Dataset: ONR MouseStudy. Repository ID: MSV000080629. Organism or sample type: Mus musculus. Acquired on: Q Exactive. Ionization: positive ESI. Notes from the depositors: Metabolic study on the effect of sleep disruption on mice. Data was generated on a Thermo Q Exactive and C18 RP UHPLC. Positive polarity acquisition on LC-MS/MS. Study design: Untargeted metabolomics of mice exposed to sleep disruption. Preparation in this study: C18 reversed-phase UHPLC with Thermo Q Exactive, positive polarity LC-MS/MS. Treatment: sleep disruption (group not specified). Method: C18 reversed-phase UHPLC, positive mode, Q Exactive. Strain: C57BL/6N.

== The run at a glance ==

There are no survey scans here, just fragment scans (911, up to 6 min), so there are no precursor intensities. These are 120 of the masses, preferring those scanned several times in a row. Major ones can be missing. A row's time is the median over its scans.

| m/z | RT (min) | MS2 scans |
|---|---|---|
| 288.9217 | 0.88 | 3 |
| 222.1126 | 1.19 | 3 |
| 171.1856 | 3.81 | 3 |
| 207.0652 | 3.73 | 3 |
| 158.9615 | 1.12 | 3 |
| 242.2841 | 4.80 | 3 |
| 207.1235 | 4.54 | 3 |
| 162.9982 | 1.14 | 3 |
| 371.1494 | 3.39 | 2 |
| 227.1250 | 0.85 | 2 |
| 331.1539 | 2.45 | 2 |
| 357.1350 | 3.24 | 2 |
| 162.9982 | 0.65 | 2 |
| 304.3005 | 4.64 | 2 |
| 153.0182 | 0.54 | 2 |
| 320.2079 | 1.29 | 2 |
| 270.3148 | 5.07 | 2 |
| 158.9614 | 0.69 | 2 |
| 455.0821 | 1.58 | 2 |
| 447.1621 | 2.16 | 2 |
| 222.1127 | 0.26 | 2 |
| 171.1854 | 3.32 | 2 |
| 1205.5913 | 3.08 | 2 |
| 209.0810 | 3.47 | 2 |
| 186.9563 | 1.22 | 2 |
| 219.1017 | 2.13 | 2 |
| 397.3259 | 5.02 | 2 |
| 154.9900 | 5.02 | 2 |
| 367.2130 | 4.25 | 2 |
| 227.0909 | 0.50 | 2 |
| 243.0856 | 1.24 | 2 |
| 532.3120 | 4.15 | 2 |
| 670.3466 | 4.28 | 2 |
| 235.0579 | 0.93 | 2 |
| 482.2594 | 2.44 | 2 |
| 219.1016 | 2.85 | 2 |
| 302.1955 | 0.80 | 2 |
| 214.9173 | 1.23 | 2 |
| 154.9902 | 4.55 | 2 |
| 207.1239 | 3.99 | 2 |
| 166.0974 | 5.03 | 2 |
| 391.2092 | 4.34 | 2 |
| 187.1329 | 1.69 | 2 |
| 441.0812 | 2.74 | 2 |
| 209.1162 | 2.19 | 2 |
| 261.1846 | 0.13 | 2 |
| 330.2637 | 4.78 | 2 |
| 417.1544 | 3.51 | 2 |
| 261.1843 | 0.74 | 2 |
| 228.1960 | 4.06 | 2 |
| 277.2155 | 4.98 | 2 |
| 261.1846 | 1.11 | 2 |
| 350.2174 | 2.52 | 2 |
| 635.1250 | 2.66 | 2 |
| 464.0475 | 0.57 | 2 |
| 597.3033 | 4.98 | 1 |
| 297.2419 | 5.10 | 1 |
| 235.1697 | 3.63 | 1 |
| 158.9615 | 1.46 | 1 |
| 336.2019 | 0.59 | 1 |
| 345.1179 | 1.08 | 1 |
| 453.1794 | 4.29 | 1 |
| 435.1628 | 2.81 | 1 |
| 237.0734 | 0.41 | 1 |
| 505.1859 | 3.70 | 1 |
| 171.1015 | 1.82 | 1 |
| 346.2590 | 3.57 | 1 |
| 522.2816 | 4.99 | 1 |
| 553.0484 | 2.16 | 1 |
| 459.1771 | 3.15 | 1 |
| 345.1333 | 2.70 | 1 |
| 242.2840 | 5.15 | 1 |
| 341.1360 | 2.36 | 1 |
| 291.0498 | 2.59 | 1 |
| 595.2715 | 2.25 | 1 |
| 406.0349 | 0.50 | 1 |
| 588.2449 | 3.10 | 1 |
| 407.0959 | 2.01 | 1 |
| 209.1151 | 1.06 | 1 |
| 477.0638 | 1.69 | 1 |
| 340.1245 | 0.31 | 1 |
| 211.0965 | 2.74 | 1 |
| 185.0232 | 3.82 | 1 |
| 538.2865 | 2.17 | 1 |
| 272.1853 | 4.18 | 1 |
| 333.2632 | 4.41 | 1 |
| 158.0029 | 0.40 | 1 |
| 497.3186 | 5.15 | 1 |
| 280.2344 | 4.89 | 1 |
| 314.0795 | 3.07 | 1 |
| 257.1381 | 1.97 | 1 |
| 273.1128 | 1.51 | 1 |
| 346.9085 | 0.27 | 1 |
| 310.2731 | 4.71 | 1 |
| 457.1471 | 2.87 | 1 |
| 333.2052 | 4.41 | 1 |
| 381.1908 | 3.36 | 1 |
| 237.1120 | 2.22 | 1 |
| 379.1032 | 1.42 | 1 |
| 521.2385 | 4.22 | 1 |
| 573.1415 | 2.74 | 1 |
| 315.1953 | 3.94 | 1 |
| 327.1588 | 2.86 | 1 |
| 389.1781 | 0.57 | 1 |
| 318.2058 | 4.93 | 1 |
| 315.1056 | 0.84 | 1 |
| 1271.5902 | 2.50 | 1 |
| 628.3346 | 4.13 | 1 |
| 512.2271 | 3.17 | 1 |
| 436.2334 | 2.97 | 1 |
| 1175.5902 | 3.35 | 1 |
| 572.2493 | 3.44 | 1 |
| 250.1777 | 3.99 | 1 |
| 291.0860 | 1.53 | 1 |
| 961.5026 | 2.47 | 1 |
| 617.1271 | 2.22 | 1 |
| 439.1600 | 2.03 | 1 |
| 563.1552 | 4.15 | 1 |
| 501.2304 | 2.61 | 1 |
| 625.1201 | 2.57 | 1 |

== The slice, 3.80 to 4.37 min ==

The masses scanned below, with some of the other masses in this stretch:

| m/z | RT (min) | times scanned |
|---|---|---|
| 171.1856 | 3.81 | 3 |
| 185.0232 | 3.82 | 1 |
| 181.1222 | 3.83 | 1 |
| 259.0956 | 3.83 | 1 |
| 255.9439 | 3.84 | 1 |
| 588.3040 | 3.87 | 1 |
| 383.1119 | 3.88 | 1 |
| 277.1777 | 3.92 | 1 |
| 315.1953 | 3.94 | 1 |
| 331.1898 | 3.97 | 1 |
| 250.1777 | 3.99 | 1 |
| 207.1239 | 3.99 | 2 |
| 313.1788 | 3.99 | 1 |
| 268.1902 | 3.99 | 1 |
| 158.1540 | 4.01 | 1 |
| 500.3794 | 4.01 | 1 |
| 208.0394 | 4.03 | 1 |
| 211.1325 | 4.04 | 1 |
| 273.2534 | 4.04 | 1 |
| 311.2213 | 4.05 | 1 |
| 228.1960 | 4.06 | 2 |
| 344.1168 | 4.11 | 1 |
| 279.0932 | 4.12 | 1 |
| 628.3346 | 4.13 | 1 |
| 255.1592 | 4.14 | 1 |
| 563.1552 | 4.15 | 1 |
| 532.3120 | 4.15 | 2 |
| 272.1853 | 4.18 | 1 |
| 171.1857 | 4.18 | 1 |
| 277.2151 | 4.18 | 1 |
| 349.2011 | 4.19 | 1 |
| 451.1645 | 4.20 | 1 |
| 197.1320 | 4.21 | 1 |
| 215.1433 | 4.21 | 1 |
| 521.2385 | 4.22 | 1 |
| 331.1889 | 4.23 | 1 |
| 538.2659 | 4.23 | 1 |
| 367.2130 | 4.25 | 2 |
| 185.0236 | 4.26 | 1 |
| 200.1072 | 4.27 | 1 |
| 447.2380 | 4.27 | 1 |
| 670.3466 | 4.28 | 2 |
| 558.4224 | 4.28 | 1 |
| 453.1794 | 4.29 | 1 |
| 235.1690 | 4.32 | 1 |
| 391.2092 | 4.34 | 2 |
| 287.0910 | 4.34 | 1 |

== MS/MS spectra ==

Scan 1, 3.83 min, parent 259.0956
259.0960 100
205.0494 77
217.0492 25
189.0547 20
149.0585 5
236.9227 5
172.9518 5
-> Ion formula C15H15O4+; adduct and structure open.
Assigned peaks: m/z 189.0547 C11H9O3+ | m/z 205.0494 C11H9O4+ | m/z 217.0492 C12H9O4+ | m/z 259.0960 precursor
Candidates for C15H14O4 [M+H]+, with the chance of each: Ptaeroxylin, CC1=CCc2c(cc3oc(C)cc(=O)c3c2O)OC1: 0.12 | CC1=CCc2c(cc(O)c3c(=O)cc(C)oc23)OC1: 0.04 | other: 0.84

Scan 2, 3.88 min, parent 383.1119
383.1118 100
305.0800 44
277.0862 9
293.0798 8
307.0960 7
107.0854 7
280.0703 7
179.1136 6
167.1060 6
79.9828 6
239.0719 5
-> Tentative composition C21H19O7+.
Assigned peaks: m/z 107.0854 C8H11+ | m/z 277.0862 C18H13O3+ | m/z 293.0798 C18H13O4+ | m/z 305.0800 C19H13O4+ | m/z 307.0960 C19H15O4+ | m/z 383.1118 precursor
Candidates for C21H18O7 [M+H]+, with the chance of each: COc1cccc2c1C(=O)c1c(cc3c(c1O)C(O)CC(O)(C(C)=O)C3)C2=O: 0.20 | Resomycin A, COC(=O)C1c2cc3c(c(O)c2CCC1(C)O)C(=O)c1c(O)cccc1C3=O: 0.10 | COc1ccc2c(c1)C(=O)c1c(cc3c(c1O)C(O)CC(O)(C(C)=O)C3)C2=O: 0.05 | other: 0.65

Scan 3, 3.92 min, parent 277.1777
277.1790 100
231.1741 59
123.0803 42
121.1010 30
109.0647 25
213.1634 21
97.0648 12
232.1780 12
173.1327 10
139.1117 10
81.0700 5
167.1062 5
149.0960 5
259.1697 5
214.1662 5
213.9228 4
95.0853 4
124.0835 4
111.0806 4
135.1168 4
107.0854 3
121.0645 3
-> Tentatively 13-Keto-8(14)-Podocarpen-18-oic acid, CC1(C(=O)O)CCCC2(C)C3CCC(=O)C=C3CCC12 (C17H24O3, [M+H]+).
Assigned peaks: m/z 81.0700 C6H9+ | m/z 95.0853 C7H11+ | m/z 97.0648 C6H9O+ | m/z 107.0854 C8H11+ | m/z 109.0647 C7H9O+ | m/z 111.0806 C7H11O+ | m/z 121.0645 C8H9O+ | m/z 121.1010 C9H13+ | m/z 123.0803 C8H11O+ | m/z 135.1168 C10H15+ | m/z 139.1117 C9H15O+ | m/z 149.0960 C10H13O+ | m/z 167.1062 C10H15O2+ | m/z 173.1327 C13H17+ | m/z 213.1634 C16H21+ | m/z 231.1741 C16H23O+ | m/z 259.1697 C17H23O2+ | m/z 277.1790 precursor
Candidates for C17H24O3 [M+H]+, with the chance of each: 13-Keto-8(14)-Podocarpen-18-oic acid, CC1(C(=O)O)CCCC2(C)C3CCC(=O)C=C3CCC12: 0.60 | CC1(C(=O)O)CCC2C(CCC3=CC(=O)CCC32C)C1: 0.04 | CC(C)=C1CC(C)(C(=O)O)C23CCCC12CC(=O)CC3: 0.03 | other: 0.33

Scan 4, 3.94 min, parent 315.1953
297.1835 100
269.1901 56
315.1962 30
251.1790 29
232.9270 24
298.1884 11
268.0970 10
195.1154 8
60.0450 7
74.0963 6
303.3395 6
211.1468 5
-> Ion formula C20H27O3+; adduct and structure open. A better scan would help confirm this.
Assigned peaks: m/z 251.1790 C19H23+ | m/z 269.1901 C19H25O+ | m/z 297.1835 C20H25O2+ | m/z 315.1962 precursor
Candidates, with the chance of each: CC(C)(O)c1ccc2c(c1)C(O)CC1C(C)(C(=O)O)CCCC21C as [M+H-H2O]+: 0.25 | 15-Hydroxy-6-en-dehydroabietic acid, CC(C)(O)c1ccc2c(c1)C=CC1C(C)(C(=O)O)CCCC21C as [M+H]+: 0.03 | CC(C)(O)c1ccc2c(c1)CCC1C(C)(C(=O)O)CCC(O)C21C as [M+H-H2O]+: 0.03 | other: 0.69

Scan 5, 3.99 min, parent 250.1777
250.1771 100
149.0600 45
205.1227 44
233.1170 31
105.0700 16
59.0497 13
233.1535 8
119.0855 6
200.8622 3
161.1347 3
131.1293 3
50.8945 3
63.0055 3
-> Ion formula C13H25NNaO2+; adduct and structure open. This ion alone may not settle the call.

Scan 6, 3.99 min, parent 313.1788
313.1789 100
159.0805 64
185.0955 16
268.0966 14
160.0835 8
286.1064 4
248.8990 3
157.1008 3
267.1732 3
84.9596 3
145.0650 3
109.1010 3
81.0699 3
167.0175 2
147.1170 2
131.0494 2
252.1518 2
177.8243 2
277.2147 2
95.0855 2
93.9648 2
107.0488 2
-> C20H25O3+; most likely C20H24O3 as [M+H]+. No structure assigned. Class: Prenol lipids.
Assigned peaks: m/z 81.0699 C6H9+ | m/z 109.1010 C8H13+ | m/z 145.0650 C10H9O+ | m/z 157.1008 C12H13+ | m/z 159.0805 C11H11O+ | m/z 185.0955 C13H13O+ | m/z 267.1732 C19H23O+ | m/z 313.1789 precursor
Candidates, with the chance of each: C=C(C)c1ccc2c(c1)C(=O)CC1C(C)(C(=O)O)CCCC21C as [M+H]+ (in silico): 0.09 | 15-Hydroxy-7-oxodehydroabietic acid, CC(C)(O)c1ccc2c(c1)C(=O)CC1C(C)(C(=O)O)CCCC21C as [M+H-H2O]+: 0.08 | other: 0.83

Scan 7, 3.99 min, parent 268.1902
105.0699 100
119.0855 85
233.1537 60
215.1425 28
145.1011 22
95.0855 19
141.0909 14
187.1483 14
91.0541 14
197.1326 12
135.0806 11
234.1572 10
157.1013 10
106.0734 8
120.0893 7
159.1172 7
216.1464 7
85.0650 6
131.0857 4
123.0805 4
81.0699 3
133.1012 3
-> C15H26NO3+; most likely C15H22O3 as [M+NH4]+. No structure assigned.
Assigned peaks: m/z 85.0650 C5H9O+ | m/z 91.0541 C7H7+ | m/z 95.0855 C7H11+ | m/z 105.0699 C8H9+ | m/z 119.0855 C9H11+ | m/z 131.0857 C10H11+ | m/z 135.0806 C9H11O+ | m/z 141.0909 C8H13O2+ | m/z 145.1011 C11H13+ | m/z 157.1013 C12H13+ | m/z 159.1172 C12H15+ | m/z 187.1483 C14H19+ | m/z 197.1326 C15H17+ | m/z 215.1425 C15H19O+ | m/z 233.1537 C15H21O2+

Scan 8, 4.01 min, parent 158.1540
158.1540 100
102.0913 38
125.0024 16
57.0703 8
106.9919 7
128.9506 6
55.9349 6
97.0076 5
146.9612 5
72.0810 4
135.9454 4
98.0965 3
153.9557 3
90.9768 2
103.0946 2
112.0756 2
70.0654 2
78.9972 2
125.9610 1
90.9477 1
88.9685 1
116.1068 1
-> Ion formula C9H20NO+; adduct and structure open.
Assigned peaks: m/z 57.0703 C4H9+ | m/z 70.0654 C4H8N+ | m/z 72.0810 C4H10N+ | m/z 98.0965 C6H12N+ | m/z 102.0913 C5H12NO+ | m/z 158.1540 precursor

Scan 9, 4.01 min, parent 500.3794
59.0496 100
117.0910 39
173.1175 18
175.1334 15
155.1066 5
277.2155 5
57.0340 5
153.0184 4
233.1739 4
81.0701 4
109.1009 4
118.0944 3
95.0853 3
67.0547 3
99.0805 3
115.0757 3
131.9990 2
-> [M+NH4]+ of C24H50O9, probably PPG (8), CC(O)COC(C)COC(C)COC(C)COC(C)COC(C)COC(C)COC(C)CO. Class: Organooxygen compounds.
Assigned peaks: m/z 57.0340 C3H5O+ | m/z 59.0496 C3H7O+ | m/z 117.0910 C6H13O2+ | m/z 153.0184 C7H5O4+ | m/z 155.1066 C9H15O2+ | m/z 173.1175 C9H17O3+ | m/z 175.1334 C9H19O3+ | m/z 233.1739 C12H25O4+
Candidates for C24H50O9 [M+NH4]+, with the chance of each: PPG (8), CC(O)COC(C)COC(C)COC(C)COC(C)COC(C)COC(C)COC(C)CO: 0.70 | CC(O)COC(C)COC(C)COC(C)COCC(C)OCC(C)OCC(C)OCC(C)O: 0.06 | other: 0.24

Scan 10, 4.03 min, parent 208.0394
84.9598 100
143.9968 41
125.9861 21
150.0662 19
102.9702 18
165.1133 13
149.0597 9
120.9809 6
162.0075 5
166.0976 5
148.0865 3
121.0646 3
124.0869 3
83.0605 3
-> Likely inorganic or metal-containing ion.

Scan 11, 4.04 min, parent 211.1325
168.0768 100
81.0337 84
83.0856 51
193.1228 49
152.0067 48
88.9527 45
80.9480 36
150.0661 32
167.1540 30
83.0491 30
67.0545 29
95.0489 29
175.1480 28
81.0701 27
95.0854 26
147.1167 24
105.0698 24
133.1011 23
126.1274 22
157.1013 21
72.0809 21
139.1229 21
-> C12H19O3+; most likely C12H18O3 as [M+H]+. No structure assigned.
Assigned peaks: m/z 67.0545 C5H7+ | m/z 81.0337 C5H5O+ | m/z 81.0701 C6H9+ | m/z 83.0491 C5H7O+ | m/z 83.0856 C6H11+ | m/z 95.0489 C6H7O+ | m/z 95.0854 C7H11+ | m/z 105.0698 C8H9+ | m/z 133.1011 C10H13+ | m/z 147.1167 C11H15+ | m/z 157.1013 C12H13+ | m/z 193.1228 C12H17O2+
Candidates for C12H18O3 [M+H]+, with the chance of each: 2-furan-octanoic acid, O=C(O)CCCCCCCc1ccco1: 0.41 | 7-(2-oxocyclopent-3-en-1-yl)heptanoic acid, O=C(O)CCCCCCC1CC=CC1=O: 0.04 | other: 0.55

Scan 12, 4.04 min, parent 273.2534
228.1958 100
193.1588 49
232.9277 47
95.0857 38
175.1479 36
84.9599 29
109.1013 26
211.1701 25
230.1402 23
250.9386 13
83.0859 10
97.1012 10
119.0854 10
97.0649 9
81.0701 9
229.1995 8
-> Precursor loses C2H7N to 228.1958. Low-mass fragments fit 109.1013 C8H13+, 97.1012 C7H13+, 95.0857 C7H11+, 83.0859 C6H11+.

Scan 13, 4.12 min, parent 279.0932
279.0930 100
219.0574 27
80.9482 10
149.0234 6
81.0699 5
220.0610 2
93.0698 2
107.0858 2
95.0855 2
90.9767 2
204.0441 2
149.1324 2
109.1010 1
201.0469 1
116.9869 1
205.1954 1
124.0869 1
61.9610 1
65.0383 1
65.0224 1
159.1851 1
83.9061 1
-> Ion formula C18H16OP+; adduct and structure open.

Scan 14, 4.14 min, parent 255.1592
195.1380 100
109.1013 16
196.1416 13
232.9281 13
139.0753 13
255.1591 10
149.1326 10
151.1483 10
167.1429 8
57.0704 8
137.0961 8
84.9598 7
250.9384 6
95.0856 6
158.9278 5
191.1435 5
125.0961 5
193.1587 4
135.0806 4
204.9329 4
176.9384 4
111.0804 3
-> C14H23O4+; most likely C14H22O4 as [M+H]+. No structure assigned.
Assigned peaks: m/z 57.0704 C4H9+ | m/z 95.0856 C7H11+ | m/z 109.1013 C8H13+ | m/z 125.0961 C8H13O+ | m/z 137.0961 C9H13O+ | m/z 139.0753 C8H11O2+ | m/z 149.1326 C11H17+ | m/z 151.1483 C11H19+ | m/z 167.1429 C11H19O+ | m/z 191.1435 C13H19O+ | m/z 193.1587 C13H21O+ | m/z 195.1380 C12H19O2+ | m/z 255.1591 precursor

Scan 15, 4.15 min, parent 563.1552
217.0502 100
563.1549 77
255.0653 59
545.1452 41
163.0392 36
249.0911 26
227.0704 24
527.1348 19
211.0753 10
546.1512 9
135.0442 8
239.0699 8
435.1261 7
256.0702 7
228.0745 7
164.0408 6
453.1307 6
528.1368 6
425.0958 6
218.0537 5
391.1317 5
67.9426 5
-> Tentative composition C30H27O11+.
Assigned peaks: m/z 135.0442 C8H7O2+ | m/z 163.0392 C9H7O3+ | m/z 211.0753 C14H11O2+ | m/z 217.0502 C12H9O4+ | m/z 227.0704 C14H11O3+ | m/z 239.0699 C15H11O3+ | m/z 249.0911 C17H13O2+ | m/z 255.0653 C15H11O4+ | m/z 391.1317 C27H19O3+ | m/z 453.1307 C28H21O6+ | m/z 527.1348 C30H23O9+ | m/z 545.1452 C30H25O10+ | m/z 563.1549 precursor
Candidates for C30H26O11 [M+H]+, with the chance of each: Oc1ccc(C2Oc3c(cc(C4c5ccc(O)c(O)c5OC(c5ccc(O)cc5)C4O)c(O)c3O)C(O)C2O)cc1: 0.21 | Oc1ccc(C2Oc3c(O)c(O)cc(C4c5ccc(O)c(O)c5OC(c5ccc(O)cc5)C4O)c3C(O)C2O)cc1: 0.05 | Oc1ccc2c(c1)OC(c1ccc(O)c(O)c1)C(O)C2c1cc2c(cc1O)OC(c1ccc(O)c(O)c1)C(O)C2O: 0.05 | other: 0.69

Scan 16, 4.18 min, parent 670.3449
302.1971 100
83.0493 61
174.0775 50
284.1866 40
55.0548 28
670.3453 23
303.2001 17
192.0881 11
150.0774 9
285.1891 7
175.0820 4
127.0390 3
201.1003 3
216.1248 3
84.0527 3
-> Low-mass fragments fit 83.0493 C5H7O+, 55.0548 C4H7+.

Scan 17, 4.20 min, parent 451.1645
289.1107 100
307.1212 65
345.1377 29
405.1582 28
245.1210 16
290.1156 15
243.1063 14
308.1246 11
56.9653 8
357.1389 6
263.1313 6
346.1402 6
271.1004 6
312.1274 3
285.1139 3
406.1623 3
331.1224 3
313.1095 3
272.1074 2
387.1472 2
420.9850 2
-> Precursor loses CH2O2 to 405.1582, C6H10O5 to 289.1107. Candidate ion formulas, none certain: C20H27N4O6S+ 0.32.

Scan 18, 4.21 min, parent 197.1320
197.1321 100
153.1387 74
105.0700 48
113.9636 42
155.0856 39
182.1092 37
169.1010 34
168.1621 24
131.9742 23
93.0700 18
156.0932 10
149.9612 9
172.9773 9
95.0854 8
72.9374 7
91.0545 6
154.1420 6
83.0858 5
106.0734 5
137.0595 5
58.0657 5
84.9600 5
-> Ion formula C15H17+; adduct and structure open. This ion alone may not settle the call.
Assigned peaks: m/z 83.0858 C6H11+ | m/z 91.0545 C7H7+ | m/z 93.0700 C7H9+ | m/z 95.0854 C7H11+ | m/z 105.0700 C8H9+ | m/z 155.0856 C12H11+ | m/z 156.0932 C12H12+• | m/z 169.1010 C13H13+ | m/z 182.1092 C14H14+• | m/z 197.1321 precursor

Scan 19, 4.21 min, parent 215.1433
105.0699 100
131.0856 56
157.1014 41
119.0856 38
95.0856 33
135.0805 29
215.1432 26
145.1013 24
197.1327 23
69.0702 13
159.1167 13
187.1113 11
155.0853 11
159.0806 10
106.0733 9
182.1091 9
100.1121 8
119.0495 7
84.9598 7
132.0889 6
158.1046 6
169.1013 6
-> Ion formula C15H19O+; adduct and structure open.
Assigned peaks: m/z 69.0702 C5H9+ | m/z 95.0856 C7H11+ | m/z 105.0699 C8H9+ | m/z 119.0495 C8H7O+ | m/z 119.0856 C9H11+ | m/z 131.0856 C10H11+ | m/z 135.0805 C9H11O+ | m/z 145.1013 C11H13+ | m/z 155.0853 C12H11+ | m/z 157.1014 C12H13+ | m/z 159.0806 C11H11O+ | m/z 159.1167 C12H15+ | m/z 169.1013 C13H13+ | m/z 187.1113 C13H15O+ | m/z 197.1327 C15H17+ | m/z 215.1432 precursor

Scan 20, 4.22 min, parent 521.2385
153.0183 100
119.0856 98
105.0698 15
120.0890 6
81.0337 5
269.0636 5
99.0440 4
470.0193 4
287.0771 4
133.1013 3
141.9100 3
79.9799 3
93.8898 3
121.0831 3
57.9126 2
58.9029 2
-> Tentative composition C27H37O10+.
Assigned peaks: m/z 81.0337 C5H5O+ | m/z 99.0440 C5H7O2+ | m/z 105.0698 C8H9+ | m/z 119.0856 C9H11+ | m/z 153.0183 C7H5O4+

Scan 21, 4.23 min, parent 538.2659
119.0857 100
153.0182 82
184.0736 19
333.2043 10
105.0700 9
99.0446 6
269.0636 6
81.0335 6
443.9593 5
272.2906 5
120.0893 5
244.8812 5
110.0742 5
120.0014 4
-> Low-mass fragments fit 119.0857 C9H11+, 105.0700 C8H9+, 99.0446 C5H7O2+.

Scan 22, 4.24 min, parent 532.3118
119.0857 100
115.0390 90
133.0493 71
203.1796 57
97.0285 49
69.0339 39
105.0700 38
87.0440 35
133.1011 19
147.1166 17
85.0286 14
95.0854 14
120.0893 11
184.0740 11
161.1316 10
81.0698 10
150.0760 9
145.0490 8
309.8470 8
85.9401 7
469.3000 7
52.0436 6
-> C26H46NO10+; most likely C26H42O10 as [M+NH4]+. No structure assigned.
Assigned peaks: m/z 69.0339 C4H5O+ | m/z 81.0698 C6H9+ | m/z 85.0286 C4H5O2+ | m/z 87.0440 C4H7O2+ | m/z 95.0854 C7H11+ | m/z 97.0285 C5H5O2+ | m/z 105.0700 C8H9+ | m/z 115.0390 C5H7O3+ | m/z 119.0857 C9H11+ | m/z 133.0493 C5H9O4+ | m/z 133.1011 C10H13+ | m/z 145.0490 C6H9O4+ | m/z 147.1166 C11H15+ | m/z 150.0760 C5H12NO4+ | m/z 161.1316 C12H17+ | m/z 203.1796 C15H23+

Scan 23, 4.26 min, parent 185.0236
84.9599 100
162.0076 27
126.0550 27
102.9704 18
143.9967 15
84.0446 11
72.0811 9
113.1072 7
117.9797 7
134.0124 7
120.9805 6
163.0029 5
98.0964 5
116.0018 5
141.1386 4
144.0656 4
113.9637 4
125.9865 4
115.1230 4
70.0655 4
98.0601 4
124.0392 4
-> Probably not a sample metabolite as such: calcium adduct ion, CaC5H9N2O3+.

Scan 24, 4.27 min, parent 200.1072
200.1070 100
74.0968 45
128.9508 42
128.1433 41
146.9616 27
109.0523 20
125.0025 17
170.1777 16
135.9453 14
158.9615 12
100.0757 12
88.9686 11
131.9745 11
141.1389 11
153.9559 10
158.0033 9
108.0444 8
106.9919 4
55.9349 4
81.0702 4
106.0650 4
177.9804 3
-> Tentative composition C13H14NO+. The call may need more than this one scan. Some main peaks are unassigned, so the spectrum may be mixed.

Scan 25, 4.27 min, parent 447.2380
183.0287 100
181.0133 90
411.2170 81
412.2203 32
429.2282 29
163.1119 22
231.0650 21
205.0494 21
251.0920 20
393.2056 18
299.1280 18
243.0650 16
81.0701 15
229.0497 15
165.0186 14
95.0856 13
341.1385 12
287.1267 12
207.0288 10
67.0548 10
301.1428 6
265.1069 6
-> Tentative composition C25H35O7+.
Assigned peaks: m/z 67.0548 C5H7+ | m/z 81.0701 C6H9+ | m/z 95.0856 C7H11+ | m/z 163.1119 C11H15O+ | m/z 165.0186 C8H5O4+ | m/z 181.0133 C8H5O5+ | m/z 183.0287 C8H7O5+ | m/z 205.0494 C11H9O4+ | m/z 207.0288 C10H7O5+ | m/z 229.0497 C13H9O4+ | m/z 231.0650 C13H11O4+ | m/z 243.0650 C14H11O4+ | m/z 251.0920 C13H15O5+ | m/z 265.1069 C14H17O5+ | m/z 287.1267 C17H19O4+ | m/z 299.1280 C18H19O4+ | m/z 301.1428 C18H21O4+ | m/z 393.2056 C25H29O4+ | m/z 411.2170 C25H31O5+ | m/z 429.2282 C25H33O6+

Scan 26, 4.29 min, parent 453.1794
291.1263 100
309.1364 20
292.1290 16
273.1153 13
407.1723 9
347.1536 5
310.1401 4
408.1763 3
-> Precursor loses C6H10O5 to 291.1263, C6H12O6 to 273.1153.

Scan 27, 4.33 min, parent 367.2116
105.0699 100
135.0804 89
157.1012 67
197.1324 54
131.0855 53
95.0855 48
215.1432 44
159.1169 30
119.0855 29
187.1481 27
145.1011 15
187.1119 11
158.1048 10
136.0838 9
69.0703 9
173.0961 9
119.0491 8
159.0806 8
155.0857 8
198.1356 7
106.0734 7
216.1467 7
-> Tentative composition C20H31O6+. This ion alone may not settle the call.
Assigned peaks: m/z 69.0703 C5H9+ | m/z 95.0855 C7H11+ | m/z 105.0699 C8H9+ | m/z 119.0491 C8H7O+ | m/z 119.0855 C9H11+ | m/z 131.0855 C10H11+ | m/z 135.0804 C9H11O+ | m/z 145.1011 C11H13+ | m/z 155.0857 C12H11+ | m/z 157.1012 C12H13+ | m/z 159.0806 C11H11O+ | m/z 159.1169 C12H15+ | m/z 173.0961 C12H13O+ | m/z 187.1119 C13H15O+ | m/z 187.1481 C14H19+ | m/z 197.1324 C15H17+ | m/z 215.1432 C15H19O+

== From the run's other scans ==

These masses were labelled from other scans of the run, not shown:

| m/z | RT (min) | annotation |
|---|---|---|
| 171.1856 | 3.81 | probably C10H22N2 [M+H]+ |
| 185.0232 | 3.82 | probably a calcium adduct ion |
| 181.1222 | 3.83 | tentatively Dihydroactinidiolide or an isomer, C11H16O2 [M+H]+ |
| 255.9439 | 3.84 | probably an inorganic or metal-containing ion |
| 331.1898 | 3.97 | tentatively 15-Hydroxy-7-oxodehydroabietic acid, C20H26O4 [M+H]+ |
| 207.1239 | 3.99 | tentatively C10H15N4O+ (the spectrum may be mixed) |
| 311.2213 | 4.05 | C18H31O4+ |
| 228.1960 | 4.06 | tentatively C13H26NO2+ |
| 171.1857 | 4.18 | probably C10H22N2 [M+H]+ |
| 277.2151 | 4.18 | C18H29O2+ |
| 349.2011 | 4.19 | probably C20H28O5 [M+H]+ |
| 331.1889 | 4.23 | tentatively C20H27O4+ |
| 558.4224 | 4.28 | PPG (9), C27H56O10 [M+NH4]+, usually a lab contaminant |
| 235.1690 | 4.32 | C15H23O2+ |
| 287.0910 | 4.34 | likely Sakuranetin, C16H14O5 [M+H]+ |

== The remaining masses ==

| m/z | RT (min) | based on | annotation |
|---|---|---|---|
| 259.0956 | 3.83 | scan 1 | C15H15O4+ |
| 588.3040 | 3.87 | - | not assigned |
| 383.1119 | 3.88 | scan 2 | tentatively C21H19O7+ |
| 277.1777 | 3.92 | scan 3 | tentatively 13-Keto-8(14)-Podocarpen-18-oic acid, C17H24O3 [M+H]+ |
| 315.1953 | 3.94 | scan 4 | probably C20H27O3+ |
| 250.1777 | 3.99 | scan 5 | probably C13H25NNaO2+ |
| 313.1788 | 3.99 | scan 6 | probably C20H24O3 [M+H]+ |
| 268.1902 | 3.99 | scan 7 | probably C15H22O3 [M+NH4]+ |
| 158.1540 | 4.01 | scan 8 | C9H20NO+ |
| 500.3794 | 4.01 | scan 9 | likely PPG (8), C24H50O9 [M+NH4]+, usually a lab contaminant |
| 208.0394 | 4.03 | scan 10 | probably an inorganic or metal-containing ion |
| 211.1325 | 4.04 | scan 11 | probably C12H18O3 [M+H]+ |
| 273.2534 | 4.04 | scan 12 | not assigned |
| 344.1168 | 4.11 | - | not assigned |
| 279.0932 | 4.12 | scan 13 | probably C18H16OP+ |
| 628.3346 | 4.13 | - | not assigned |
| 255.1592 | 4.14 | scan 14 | probably C14H22O4 [M+H]+ |
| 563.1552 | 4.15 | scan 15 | tentatively C30H27O11+ |
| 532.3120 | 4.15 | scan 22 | probably C26H42O10 [M+NH4]+ |
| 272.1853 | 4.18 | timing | probably [M+NH4]+ of the molecule that gives 255.1592 (C14H22O4) |
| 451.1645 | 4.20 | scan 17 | not assigned |
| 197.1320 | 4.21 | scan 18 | probably C15H17+ |
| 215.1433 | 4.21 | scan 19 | C15H19O+ |
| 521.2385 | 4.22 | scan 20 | tentatively C27H37O10+ |
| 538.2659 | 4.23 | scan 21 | not assigned |
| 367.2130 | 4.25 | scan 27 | tentatively C20H31O6+ |
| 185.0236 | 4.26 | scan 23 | probably a calcium adduct ion |
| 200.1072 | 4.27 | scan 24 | tentatively C13H14NO+ (the spectrum may be mixed) |
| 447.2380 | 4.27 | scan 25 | tentatively C25H35O7+ |
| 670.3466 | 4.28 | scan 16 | not assigned |
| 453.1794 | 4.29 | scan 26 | not assigned |
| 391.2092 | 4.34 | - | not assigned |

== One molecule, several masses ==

- At 4.14 min, 2 masses probably come from one molecule, C14H22O4: 255.1592 [M+H]+ and 272.1853 [M+NH4]+.